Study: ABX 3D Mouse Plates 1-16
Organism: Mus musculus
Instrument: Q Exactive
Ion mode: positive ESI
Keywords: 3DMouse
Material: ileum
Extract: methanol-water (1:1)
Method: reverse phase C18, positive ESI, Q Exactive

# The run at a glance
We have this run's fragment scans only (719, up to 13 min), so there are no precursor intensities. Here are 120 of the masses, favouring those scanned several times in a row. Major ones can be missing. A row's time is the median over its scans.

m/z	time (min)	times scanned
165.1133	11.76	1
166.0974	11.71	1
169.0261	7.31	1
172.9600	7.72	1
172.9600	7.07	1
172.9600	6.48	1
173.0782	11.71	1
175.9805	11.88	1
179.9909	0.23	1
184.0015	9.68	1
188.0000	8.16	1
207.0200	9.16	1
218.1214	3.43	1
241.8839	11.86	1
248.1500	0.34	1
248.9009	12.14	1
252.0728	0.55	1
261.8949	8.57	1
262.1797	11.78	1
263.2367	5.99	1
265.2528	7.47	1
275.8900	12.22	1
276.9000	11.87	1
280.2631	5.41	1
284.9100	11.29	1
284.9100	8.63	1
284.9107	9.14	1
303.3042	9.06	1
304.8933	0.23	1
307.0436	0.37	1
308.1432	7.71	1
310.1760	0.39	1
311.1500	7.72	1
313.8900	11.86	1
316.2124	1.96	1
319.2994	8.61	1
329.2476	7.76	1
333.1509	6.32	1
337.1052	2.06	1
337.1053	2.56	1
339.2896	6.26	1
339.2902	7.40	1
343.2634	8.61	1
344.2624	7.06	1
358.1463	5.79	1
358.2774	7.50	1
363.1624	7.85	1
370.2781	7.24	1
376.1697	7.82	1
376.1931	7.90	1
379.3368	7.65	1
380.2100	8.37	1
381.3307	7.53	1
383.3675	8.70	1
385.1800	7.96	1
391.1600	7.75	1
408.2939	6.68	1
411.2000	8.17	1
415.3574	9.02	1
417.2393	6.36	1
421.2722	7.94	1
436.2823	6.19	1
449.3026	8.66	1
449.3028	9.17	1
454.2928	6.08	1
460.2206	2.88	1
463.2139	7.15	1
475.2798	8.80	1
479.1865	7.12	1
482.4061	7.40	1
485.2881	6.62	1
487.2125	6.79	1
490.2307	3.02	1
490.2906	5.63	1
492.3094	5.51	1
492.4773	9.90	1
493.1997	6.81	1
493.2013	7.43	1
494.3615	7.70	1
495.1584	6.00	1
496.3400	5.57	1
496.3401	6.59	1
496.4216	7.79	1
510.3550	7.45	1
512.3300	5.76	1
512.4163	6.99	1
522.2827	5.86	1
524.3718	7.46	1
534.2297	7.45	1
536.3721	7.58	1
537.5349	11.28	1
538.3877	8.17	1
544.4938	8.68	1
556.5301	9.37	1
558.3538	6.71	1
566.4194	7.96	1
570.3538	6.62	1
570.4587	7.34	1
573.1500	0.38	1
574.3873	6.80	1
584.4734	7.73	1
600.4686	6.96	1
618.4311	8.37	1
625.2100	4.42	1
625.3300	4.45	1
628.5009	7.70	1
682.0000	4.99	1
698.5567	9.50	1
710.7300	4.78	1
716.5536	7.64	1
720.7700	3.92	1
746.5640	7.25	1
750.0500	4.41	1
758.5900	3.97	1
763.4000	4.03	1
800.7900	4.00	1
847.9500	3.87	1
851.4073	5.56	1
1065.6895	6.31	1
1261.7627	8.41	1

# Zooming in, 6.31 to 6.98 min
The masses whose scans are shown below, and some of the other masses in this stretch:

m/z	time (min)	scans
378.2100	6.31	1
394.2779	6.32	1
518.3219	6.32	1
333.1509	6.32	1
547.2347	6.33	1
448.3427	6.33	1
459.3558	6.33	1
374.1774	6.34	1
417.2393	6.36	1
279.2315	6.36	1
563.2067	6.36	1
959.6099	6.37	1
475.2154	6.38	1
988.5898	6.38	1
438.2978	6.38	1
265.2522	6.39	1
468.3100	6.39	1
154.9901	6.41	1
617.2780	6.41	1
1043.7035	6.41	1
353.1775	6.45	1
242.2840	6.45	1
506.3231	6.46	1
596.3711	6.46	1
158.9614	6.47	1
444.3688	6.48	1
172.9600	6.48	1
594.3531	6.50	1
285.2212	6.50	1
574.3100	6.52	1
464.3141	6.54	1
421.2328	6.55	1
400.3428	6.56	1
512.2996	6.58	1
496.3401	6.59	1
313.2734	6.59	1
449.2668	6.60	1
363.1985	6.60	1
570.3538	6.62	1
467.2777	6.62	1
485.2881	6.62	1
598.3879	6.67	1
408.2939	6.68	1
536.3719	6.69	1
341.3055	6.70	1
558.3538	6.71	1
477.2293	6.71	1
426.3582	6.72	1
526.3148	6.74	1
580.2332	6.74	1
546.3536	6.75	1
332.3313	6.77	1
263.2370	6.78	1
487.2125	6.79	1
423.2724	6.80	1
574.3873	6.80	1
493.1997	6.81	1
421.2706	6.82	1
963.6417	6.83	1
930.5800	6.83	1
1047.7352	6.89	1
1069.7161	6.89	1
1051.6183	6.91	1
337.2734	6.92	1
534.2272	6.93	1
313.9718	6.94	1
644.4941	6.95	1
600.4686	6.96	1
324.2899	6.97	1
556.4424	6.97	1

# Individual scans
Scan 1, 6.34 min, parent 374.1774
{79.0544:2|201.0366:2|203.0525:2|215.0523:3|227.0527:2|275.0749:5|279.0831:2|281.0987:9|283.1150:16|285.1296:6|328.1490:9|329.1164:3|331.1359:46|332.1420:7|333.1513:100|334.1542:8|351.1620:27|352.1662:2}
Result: Likely metal adduct ion.

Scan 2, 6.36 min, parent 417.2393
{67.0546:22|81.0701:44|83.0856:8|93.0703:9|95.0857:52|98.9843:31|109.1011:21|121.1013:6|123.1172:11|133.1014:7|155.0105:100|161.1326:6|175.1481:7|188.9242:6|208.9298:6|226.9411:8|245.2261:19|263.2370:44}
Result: Best ion formula, uncertain: C21H38O6P+.
Possible structures for C21H37O6P [M+H]+ (probability):
- 0.43 CPA(18:2(9Z,12Z)/0:0), CCCCCC=CCC=CCCCCCCCC(=O)OCC1COP(=O)(O)O1
- 0.57 other
Peaks:
- 263.2370 C18H31O+ (C3H7O5P lost)
- 245.2261 C18H29+ (C3H9O6P lost)
- 175.1481 C13H19+
- 161.1326 C12H17+
- 155.0105 C3H8O5P+
- 133.1014 C10H13+
- 123.1172 C9H15+
- 121.1013 C9H13+
- 109.1011 C8H13+
- 98.9843 H4O4P+
- 95.0857 C7H11+
- 93.0703 C7H9+
- 83.0856 C6H11+
- 81.0701 C6H9+
- 67.0546 C5H7+

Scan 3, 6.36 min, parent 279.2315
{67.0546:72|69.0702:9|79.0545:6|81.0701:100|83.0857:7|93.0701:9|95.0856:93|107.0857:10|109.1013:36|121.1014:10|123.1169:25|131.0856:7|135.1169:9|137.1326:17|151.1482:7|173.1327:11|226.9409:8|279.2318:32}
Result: Composition C18H31O2+; not identified further. Class: Fatty Acyls.
Peaks:
- 279.2318 C18H31O2+ precursor
- 151.1482 C11H19+ (C7H12O2 lost)
- 137.1326 C10H17+ (C8H14O2 lost)
- 135.1169 C10H15+ (C8H16O2 lost)
- 131.0856 C10H11+
- 123.1169 C9H15+ (C9H16O2 lost)
- 121.1014 C9H13+ (C9H18O2 lost)
- 109.1013 C8H13+ (C10H18O2 lost)
- 107.0857 C8H11+ (C10H20O2 lost)
- 95.0856 C7H11+ (C11H20O2 lost)
- 93.0701 C7H9+ (C11H22O2 lost)
- 83.0857 C6H11+ (C12H20O2 lost)
- 81.0701 C6H9+ (C12H22O2 lost)
- 79.0545 C6H7+
- 69.0702 C5H9+
- 67.0546 C5H7+

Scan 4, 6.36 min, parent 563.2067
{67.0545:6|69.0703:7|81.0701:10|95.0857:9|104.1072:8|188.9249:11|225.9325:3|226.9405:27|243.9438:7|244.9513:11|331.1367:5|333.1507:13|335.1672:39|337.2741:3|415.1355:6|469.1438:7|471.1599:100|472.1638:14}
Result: Small ions: 104.1072 C5H14NO+, 95.0857 C7H11+, 81.0701 C6H9+, 69.0703 C5H9+, 67.0545 C5H7+.

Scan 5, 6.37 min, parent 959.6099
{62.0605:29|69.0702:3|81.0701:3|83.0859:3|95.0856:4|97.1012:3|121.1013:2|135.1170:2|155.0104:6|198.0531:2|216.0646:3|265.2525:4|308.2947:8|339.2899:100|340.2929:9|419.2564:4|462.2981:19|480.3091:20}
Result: Composition C46H93N2O14P2+; not identified further. Class: Glycerophospholipids.
Peaks:
- 462.2981 C23H45NO6P+
- 339.2899 C21H39O3+
- 308.2947 C20H38NO+
- 265.2525 C18H33O+
- 155.0104 C3H8O5P+
- 95.0856 C7H11+
- 62.0605 C2H8NO+

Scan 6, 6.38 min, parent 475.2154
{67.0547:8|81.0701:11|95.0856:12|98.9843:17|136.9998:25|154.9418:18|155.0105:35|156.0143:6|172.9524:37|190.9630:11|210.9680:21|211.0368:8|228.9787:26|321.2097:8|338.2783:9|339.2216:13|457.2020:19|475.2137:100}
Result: Small ions: 95.0856 C7H11+, 81.0701 C6H9+, 67.0547 C5H7+.

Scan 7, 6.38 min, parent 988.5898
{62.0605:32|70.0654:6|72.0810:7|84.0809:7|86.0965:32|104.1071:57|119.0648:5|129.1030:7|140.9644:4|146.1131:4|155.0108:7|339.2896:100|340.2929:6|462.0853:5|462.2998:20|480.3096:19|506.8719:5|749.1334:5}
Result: Small ions: 129.1030 C6H13N2O+, 104.1071 C5H14NO+, 86.0965 C5H12N+, 84.0809 C5H10N+, 72.0810 C4H10N+, 70.0654 C4H8N+, 62.0605 C2H8NO+.

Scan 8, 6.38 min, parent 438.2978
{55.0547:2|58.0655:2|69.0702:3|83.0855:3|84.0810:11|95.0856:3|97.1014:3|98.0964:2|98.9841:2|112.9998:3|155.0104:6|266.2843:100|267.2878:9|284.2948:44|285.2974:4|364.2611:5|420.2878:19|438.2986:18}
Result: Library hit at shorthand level: LPE O-16:1 | C21H44NO6P | [M+H]+.
Peaks:
- 438.2986 C21H45NO6P+ precursor
- 420.2878 C21H43NO5P+ (H2O lost)
- 364.2611 C18H39NO4P+ (C3H6O2 lost)
- 284.2948 C18H38NO+ (C3H7O5P lost)
- 266.2843 C18H36N+ (C3H9O6P lost)
- 155.0104 C3H8O5P+
- 98.9841 H4O4P+
- 98.0964 C6H12N+
- 97.1014 C7H13+
- 95.0856 C7H11+
- 84.0810 C5H10N+
- 83.0855 C6H11+

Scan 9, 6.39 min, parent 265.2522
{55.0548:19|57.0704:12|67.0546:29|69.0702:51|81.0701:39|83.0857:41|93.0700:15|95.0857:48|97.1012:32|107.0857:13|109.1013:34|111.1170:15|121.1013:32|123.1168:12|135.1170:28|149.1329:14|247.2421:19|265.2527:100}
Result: Lipid FA 18:1 (C18H34O2, [M+H-H2O]+), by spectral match. (fatty acid).
Peaks:
- 265.2527 C18H33O+ precursor
- 247.2421 C18H31+ (H2O lost)
- 149.1329 C11H17+ (C7H16O lost)
- 135.1170 C10H15+ (C8H18O lost)
- 123.1168 C9H15+ (C9H18O lost)
- 121.1013 C9H13+ (C9H20O lost)
- 111.1170 C8H15+ (C10H18O lost)
- 109.1013 C8H13+ (C10H20O lost)
- 107.0857 C8H11+ (C10H22O lost)
- 97.1012 C7H13+ (C11H20O lost)
- 95.0857 C7H11+ (C11H22O lost)
- 93.0700 C7H9+ (C11H24O lost)
- 83.0857 C6H11+ (C12H22O lost)
- 81.0701 C6H9+ (C12H24O lost)
- 69.0702 C5H9+ (C13H24O lost)
- 67.0546 C5H7+ (C13H26O lost)
- 57.0704 C4H9+
- 55.0548 C4H7+

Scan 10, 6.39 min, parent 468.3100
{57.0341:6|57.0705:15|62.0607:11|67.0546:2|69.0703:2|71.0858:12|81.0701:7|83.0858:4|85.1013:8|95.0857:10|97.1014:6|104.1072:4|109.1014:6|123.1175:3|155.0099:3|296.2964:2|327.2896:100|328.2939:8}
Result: [M+H]+ of LPE 17:0, C22H46NO7P (rule-based lipid annotation).
Peaks:
- 327.2896 C20H39O3+ (C2H8NO4P lost)
- 109.1014 C8H13+
- 97.1014 C7H13+
- 95.0857 C7H11+
- 85.1013 C6H13+
- 81.0701 C6H9+
- 71.0858 C5H11+
- 62.0607 C2H8NO+
- 57.0705 C4H9+
- 57.0341 C3H5O+

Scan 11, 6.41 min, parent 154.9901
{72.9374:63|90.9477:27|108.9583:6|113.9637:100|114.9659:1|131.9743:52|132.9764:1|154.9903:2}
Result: Likely inorganic or metal-containing ion.

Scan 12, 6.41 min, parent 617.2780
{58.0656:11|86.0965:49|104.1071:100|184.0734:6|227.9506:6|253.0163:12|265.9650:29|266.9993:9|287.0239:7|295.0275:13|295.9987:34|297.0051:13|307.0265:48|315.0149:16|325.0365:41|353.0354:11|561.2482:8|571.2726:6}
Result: Small ions: 104.1071 C5H14NO+, 86.0965 C5H12N+, 58.0656 C3H8N+.

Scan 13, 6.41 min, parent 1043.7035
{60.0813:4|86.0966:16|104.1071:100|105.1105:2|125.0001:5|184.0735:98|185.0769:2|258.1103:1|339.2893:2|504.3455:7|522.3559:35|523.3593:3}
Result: Composition C52H105N2O14P2+; not identified further. Class: Glycerophospholipids.
Peaks:
- 184.0735 C5H15NO4P+
- 125.0001 C2H6O4P+
- 104.1071 C5H14NO+
- 86.0966 C5H12N+

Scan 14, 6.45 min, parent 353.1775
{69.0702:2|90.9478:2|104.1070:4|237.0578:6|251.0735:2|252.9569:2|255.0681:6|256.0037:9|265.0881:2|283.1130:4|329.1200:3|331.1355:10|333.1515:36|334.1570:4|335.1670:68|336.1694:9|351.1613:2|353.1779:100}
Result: Precursor loses H2O to 335.1670. Candidate ion formulas, none certain: C20H22FN4O+ 0.99. Top candidate: [M+H]+ of C20H21FN4O. Under C20H22FN4O+: fragments: 335.1670 C20H20FN4+, 255.0681 C13H8FN4O+, 237.0578 C13H6FN4+, 104.1070 C5H14NO+.

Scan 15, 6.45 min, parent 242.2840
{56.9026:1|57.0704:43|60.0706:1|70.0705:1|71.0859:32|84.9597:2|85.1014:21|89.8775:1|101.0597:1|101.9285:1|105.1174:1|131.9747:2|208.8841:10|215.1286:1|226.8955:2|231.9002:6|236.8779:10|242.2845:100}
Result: Composition C16H36N+; not identified further.
Peaks:
- 242.2845 C16H36N+ precursor
- 85.1014 C6H13+ (C10H23N lost)
- 71.0859 C5H11+ (C11H25N lost)
- 57.0704 C4H9+ (C12H27N lost)

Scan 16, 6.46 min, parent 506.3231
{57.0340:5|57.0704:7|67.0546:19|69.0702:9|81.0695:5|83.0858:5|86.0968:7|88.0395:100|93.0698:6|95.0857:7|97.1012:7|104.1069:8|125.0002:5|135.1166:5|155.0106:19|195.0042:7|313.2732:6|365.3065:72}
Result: lysophosphatidylethanolamine; LPE 20:2; C25H48NO7P; [M+H]+.
Peaks:
- 365.3065 C23H41O3+ (C2H8NO4P lost)
- 313.2732 C19H37O3+ (C6H12NO4P lost)
- 155.0106 C3H8O5P+
- 135.1166 C10H15+
- 97.1012 C7H13+
- 95.0857 C7H11+
- 93.0698 C7H9+
- 88.0395 C3H6NO2+
- 83.0858 C6H11+
- 81.0695 C6H9+
- 69.0702 C5H9+
- 67.0546 C5H7+
- 57.0704 C4H9+
- 57.0340 C3H5O+

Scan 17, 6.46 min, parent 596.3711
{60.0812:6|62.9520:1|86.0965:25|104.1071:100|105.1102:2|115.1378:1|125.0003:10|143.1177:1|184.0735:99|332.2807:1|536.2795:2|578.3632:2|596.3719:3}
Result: [M+H]+ of LPC 24:6, C32H54NO7P (rule-based lipid annotation). Double-bond position and branching are not determined.
Peaks:
- 596.3719 C32H55NO7P+ precursor
- 184.0735 C5H15NO4P+
- 125.0003 C2H6O4P+
- 104.1071 C5H14NO+
- 86.0965 C5H12N+
- 60.0812 C3H10N+

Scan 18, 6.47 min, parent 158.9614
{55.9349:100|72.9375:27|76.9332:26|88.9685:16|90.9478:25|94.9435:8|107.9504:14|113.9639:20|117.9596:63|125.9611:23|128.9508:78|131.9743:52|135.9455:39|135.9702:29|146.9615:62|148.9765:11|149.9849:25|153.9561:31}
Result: Likely salt cluster ion.

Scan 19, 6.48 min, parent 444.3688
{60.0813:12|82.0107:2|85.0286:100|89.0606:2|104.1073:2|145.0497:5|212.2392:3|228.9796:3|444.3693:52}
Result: acylcarnitine; CAR 18:0;O; C25H49NO5; [M+H]+. The places of the oxygens and of any double bond are not determined.
Peaks:
- 444.3693 C25H50NO5+ precursor
- 145.0497 C6H9O4+
- 85.0286 C4H5O2+
- 60.0813 C3H10N+

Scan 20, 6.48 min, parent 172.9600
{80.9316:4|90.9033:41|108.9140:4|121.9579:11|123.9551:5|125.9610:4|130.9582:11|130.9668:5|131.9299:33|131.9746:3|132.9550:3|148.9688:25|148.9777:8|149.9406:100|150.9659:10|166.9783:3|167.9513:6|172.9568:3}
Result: Likely inorganic or metal-containing ion.

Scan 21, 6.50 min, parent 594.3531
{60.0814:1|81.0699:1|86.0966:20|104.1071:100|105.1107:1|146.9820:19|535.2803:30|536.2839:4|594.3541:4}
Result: A weak lead: LPC 22:4, C30H54NO7P, [M+Na]+.
Peaks:
- 594.3541 C30H54NNaO7P+ precursor
- 535.2803 C27H45NaO7P+ (C3H9N lost)
- 146.9820 C2H5NaO4P+
- 104.1071 C5H14NO+
- 86.0966 C5H12N+

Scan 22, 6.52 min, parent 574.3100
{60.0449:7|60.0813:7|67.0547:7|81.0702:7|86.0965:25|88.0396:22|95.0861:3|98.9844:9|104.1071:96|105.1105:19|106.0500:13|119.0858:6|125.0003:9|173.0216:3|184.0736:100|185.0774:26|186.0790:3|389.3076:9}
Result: Best ion formula, uncertain: C26H50NNaO9P+. Another ion of the same compound would help confirm this.
Peaks:
- 389.3076 C25H41O3+
- 119.0858 C9H11+
- 106.0500 C3H8NO3+
- 104.1071 C5H14NO+
- 88.0396 C3H6NO2+
- 86.0965 C5H12N+
- 81.0702 C6H9+
- 67.0547 C5H7+
- 60.0813 C3H10N+
- 60.0449 C2H6NO+

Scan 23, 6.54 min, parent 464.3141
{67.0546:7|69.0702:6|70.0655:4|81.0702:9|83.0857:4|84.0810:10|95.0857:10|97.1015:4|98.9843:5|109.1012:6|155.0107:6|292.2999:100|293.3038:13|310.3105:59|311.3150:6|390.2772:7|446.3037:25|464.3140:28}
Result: Likely formula C23H46NO6P ([M+H]+, ion C23H47NO6P+). Class: Glycerophospholipids.
Possible structures for C23H46NO6P [M+H]+ (probability):
- 0.13 CCCCCC=CCC=CCCCCCCCCNCCOP(=O)(O)OCC(O)CO (in silico)
- 0.87 other
Peaks:
- 464.3140 C23H47NO6P+ precursor
- 446.3037 C23H45NO5P+ (H2O lost)
- 390.2772 C20H41NO4P+ (C3H6O2 lost)
- 310.3105 C20H40NO+ (C3H7O5P lost)
- 292.2999 C20H38N+ (C3H9O6P lost)
- 155.0107 C3H8O5P+
- 109.1012 C8H13+
- 98.9843 H4O4P+
- 95.0857 C7H11+
- 84.0810 C5H10N+
- 83.0857 C6H11+
- 81.0702 C6H9+
- 70.0655 C4H8N+
- 69.0702 C5H9+
- 67.0546 C5H7+

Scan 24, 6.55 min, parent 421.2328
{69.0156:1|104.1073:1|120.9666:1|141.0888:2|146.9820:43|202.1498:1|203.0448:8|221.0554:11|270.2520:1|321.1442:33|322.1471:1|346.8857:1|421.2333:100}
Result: Likely formula C18H39O7P ([M+Na]+, ion C18H39NaO7P+). Class: Organic phosphoric acids and derivatives.
Possible structures for C18H39O7P [M+Na]+ (probability):
- 0.17 Tri(butoxyethyl)phosphate, CCCCOCCOP(=O)(OCCOCCCC)OCCOCCCC
- 0.83 other
Peaks:
- 421.2333 C18H39NaO7P+ precursor
- 321.1442 C12H27NaO6P+ (C6H12O lost)
- 221.0554 C6H15NaO5P+
- 203.0448 C6H13NaO4P+
- 146.9820 C2H5NaO4P+
- 141.0888 C6H14NaO2+

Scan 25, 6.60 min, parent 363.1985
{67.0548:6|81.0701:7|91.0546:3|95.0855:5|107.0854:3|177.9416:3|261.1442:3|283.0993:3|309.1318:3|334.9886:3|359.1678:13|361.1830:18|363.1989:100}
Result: Small ions: 107.0854 C8H11+, 95.0855 C7H11+, 91.0546 C7H7+, 81.0701 C6H9+, 67.0548 C5H7+.

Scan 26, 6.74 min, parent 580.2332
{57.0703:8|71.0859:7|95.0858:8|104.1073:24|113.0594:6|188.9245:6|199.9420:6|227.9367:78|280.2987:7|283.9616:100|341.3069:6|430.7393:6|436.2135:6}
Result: Small ions: 104.1073 C5H14NO+, 95.0858 C7H11+, 71.0859 C5H11+, 57.0703 C4H9+.

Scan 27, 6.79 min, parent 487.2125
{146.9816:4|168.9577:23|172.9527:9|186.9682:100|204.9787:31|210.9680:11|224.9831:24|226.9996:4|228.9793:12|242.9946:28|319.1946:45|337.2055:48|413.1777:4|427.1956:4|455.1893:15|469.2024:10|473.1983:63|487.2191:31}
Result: Candidate ion formulas, none certain: C25H36NaO6S+ 0.08.

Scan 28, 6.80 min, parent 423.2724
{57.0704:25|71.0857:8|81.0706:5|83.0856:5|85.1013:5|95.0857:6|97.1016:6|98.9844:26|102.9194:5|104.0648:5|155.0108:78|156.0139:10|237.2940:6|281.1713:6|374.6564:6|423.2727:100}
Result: Small ions: 97.1016 C7H13+, 95.0857 C7H11+, 85.1013 C6H13+, 83.0856 C6H11+, 81.0706 C6H9+, 71.0857 C5H11+, 57.0704 C4H9+. Candidate ion formulas, none certain: C22H40NaO6+ 0.20.

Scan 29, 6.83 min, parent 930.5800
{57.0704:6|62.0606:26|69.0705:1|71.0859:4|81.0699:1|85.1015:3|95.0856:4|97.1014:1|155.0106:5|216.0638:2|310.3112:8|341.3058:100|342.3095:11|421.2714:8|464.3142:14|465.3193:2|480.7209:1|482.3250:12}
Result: Small ions: 62.0606 C2H8NO+, 57.0704 C4H9+.

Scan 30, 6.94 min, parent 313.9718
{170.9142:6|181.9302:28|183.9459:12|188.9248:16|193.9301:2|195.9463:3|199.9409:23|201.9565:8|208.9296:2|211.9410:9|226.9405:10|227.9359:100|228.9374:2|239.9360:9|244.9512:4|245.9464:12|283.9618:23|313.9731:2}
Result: Likely inorganic or metal-containing ion.

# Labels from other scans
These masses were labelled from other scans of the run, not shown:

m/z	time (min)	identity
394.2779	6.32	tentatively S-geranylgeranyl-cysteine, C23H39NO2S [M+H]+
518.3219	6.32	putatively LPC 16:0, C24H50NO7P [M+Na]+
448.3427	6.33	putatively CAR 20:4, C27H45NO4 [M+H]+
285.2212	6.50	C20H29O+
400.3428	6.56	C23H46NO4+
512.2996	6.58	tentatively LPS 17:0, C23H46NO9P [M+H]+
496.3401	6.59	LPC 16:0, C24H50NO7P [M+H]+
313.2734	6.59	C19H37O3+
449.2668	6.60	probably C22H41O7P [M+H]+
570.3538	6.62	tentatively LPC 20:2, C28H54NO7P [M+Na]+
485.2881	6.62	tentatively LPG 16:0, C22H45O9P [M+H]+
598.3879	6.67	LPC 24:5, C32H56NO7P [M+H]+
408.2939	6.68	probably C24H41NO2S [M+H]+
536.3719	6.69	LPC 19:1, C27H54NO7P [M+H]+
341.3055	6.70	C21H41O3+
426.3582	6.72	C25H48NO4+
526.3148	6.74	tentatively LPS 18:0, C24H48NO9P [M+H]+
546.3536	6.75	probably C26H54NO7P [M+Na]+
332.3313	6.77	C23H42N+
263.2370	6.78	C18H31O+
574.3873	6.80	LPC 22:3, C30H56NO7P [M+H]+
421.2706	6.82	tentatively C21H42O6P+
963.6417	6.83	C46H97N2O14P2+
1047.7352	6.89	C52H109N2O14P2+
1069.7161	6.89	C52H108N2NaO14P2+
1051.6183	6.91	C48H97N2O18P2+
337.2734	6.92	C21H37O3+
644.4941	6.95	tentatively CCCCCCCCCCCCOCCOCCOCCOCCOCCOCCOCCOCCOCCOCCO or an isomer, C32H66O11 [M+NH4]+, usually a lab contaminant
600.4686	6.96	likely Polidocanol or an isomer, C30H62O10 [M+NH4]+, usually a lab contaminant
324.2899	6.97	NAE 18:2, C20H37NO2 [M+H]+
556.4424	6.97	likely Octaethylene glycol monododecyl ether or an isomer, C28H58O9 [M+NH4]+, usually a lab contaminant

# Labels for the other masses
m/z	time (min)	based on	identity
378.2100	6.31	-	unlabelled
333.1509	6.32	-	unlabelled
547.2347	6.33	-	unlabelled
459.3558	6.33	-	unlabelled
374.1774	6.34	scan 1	probably a metal adduct ion
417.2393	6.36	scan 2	tentatively C21H38O6P+
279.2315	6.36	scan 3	C18H31O2+
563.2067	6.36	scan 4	unlabelled
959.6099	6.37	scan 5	C46H93N2O14P2+
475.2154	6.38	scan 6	unlabelled
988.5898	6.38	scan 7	unlabelled
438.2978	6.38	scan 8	putatively LPE O-16:1, C21H44NO6P [M+H]+
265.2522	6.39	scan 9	putatively FA 18:1, C18H34O2 [M+H-H2O]+
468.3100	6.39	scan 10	LPE 17:0, C22H46NO7P [M+H]+
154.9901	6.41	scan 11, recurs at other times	probably an inorganic or metal-containing ion (perhaps background, or a peak's tail)
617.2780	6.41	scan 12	unlabelled
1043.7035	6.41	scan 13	C52H105N2O14P2+
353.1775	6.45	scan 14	unlabelled
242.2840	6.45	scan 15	C16H36N+
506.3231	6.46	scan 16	LPE 20:2, C25H48NO7P [M+H]+
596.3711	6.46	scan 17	LPC 24:6, C32H54NO7P [M+H]+
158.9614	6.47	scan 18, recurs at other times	probably a salt cluster ion (perhaps background, or a peak's tail)
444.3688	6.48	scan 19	CAR 18:0;O, C25H49NO5 [M+H]+
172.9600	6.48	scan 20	probably an inorganic or metal-containing ion
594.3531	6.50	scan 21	tentatively LPC 22:4, C30H54NO7P [M+Na]+
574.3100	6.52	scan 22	tentatively C26H50NNaO9P+
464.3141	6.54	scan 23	probably C23H46NO6P [M+H]+
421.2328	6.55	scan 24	probably C18H39O7P [M+Na]+
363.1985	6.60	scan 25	unlabelled
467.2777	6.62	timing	probably [M+H-H2O]+ of the molecule that gives 485.2881 (tentatively LPG 16:0)
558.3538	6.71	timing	probably [M+Na]+ of the molecule that gives 536.3719 (LPC 19:1)
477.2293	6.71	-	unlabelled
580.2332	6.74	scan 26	unlabelled
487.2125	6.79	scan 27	unlabelled
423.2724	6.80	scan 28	unlabelled
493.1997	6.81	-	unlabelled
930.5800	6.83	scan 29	unlabelled
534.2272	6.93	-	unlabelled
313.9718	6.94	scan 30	probably an inorganic or metal-containing ion

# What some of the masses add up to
- At 6.62 min, 2 masses probably come from one molecule, tentatively LPG 16:0 (C22H45O9P): 485.2881 [M+H]+ and 467.2777 [M+H-H2O]+.
- At 6.69 min, 2 masses probably come from one molecule, LPC 19:1 (C27H54NO7P): 536.3719 [M+H]+ and 558.3538 [M+Na]+.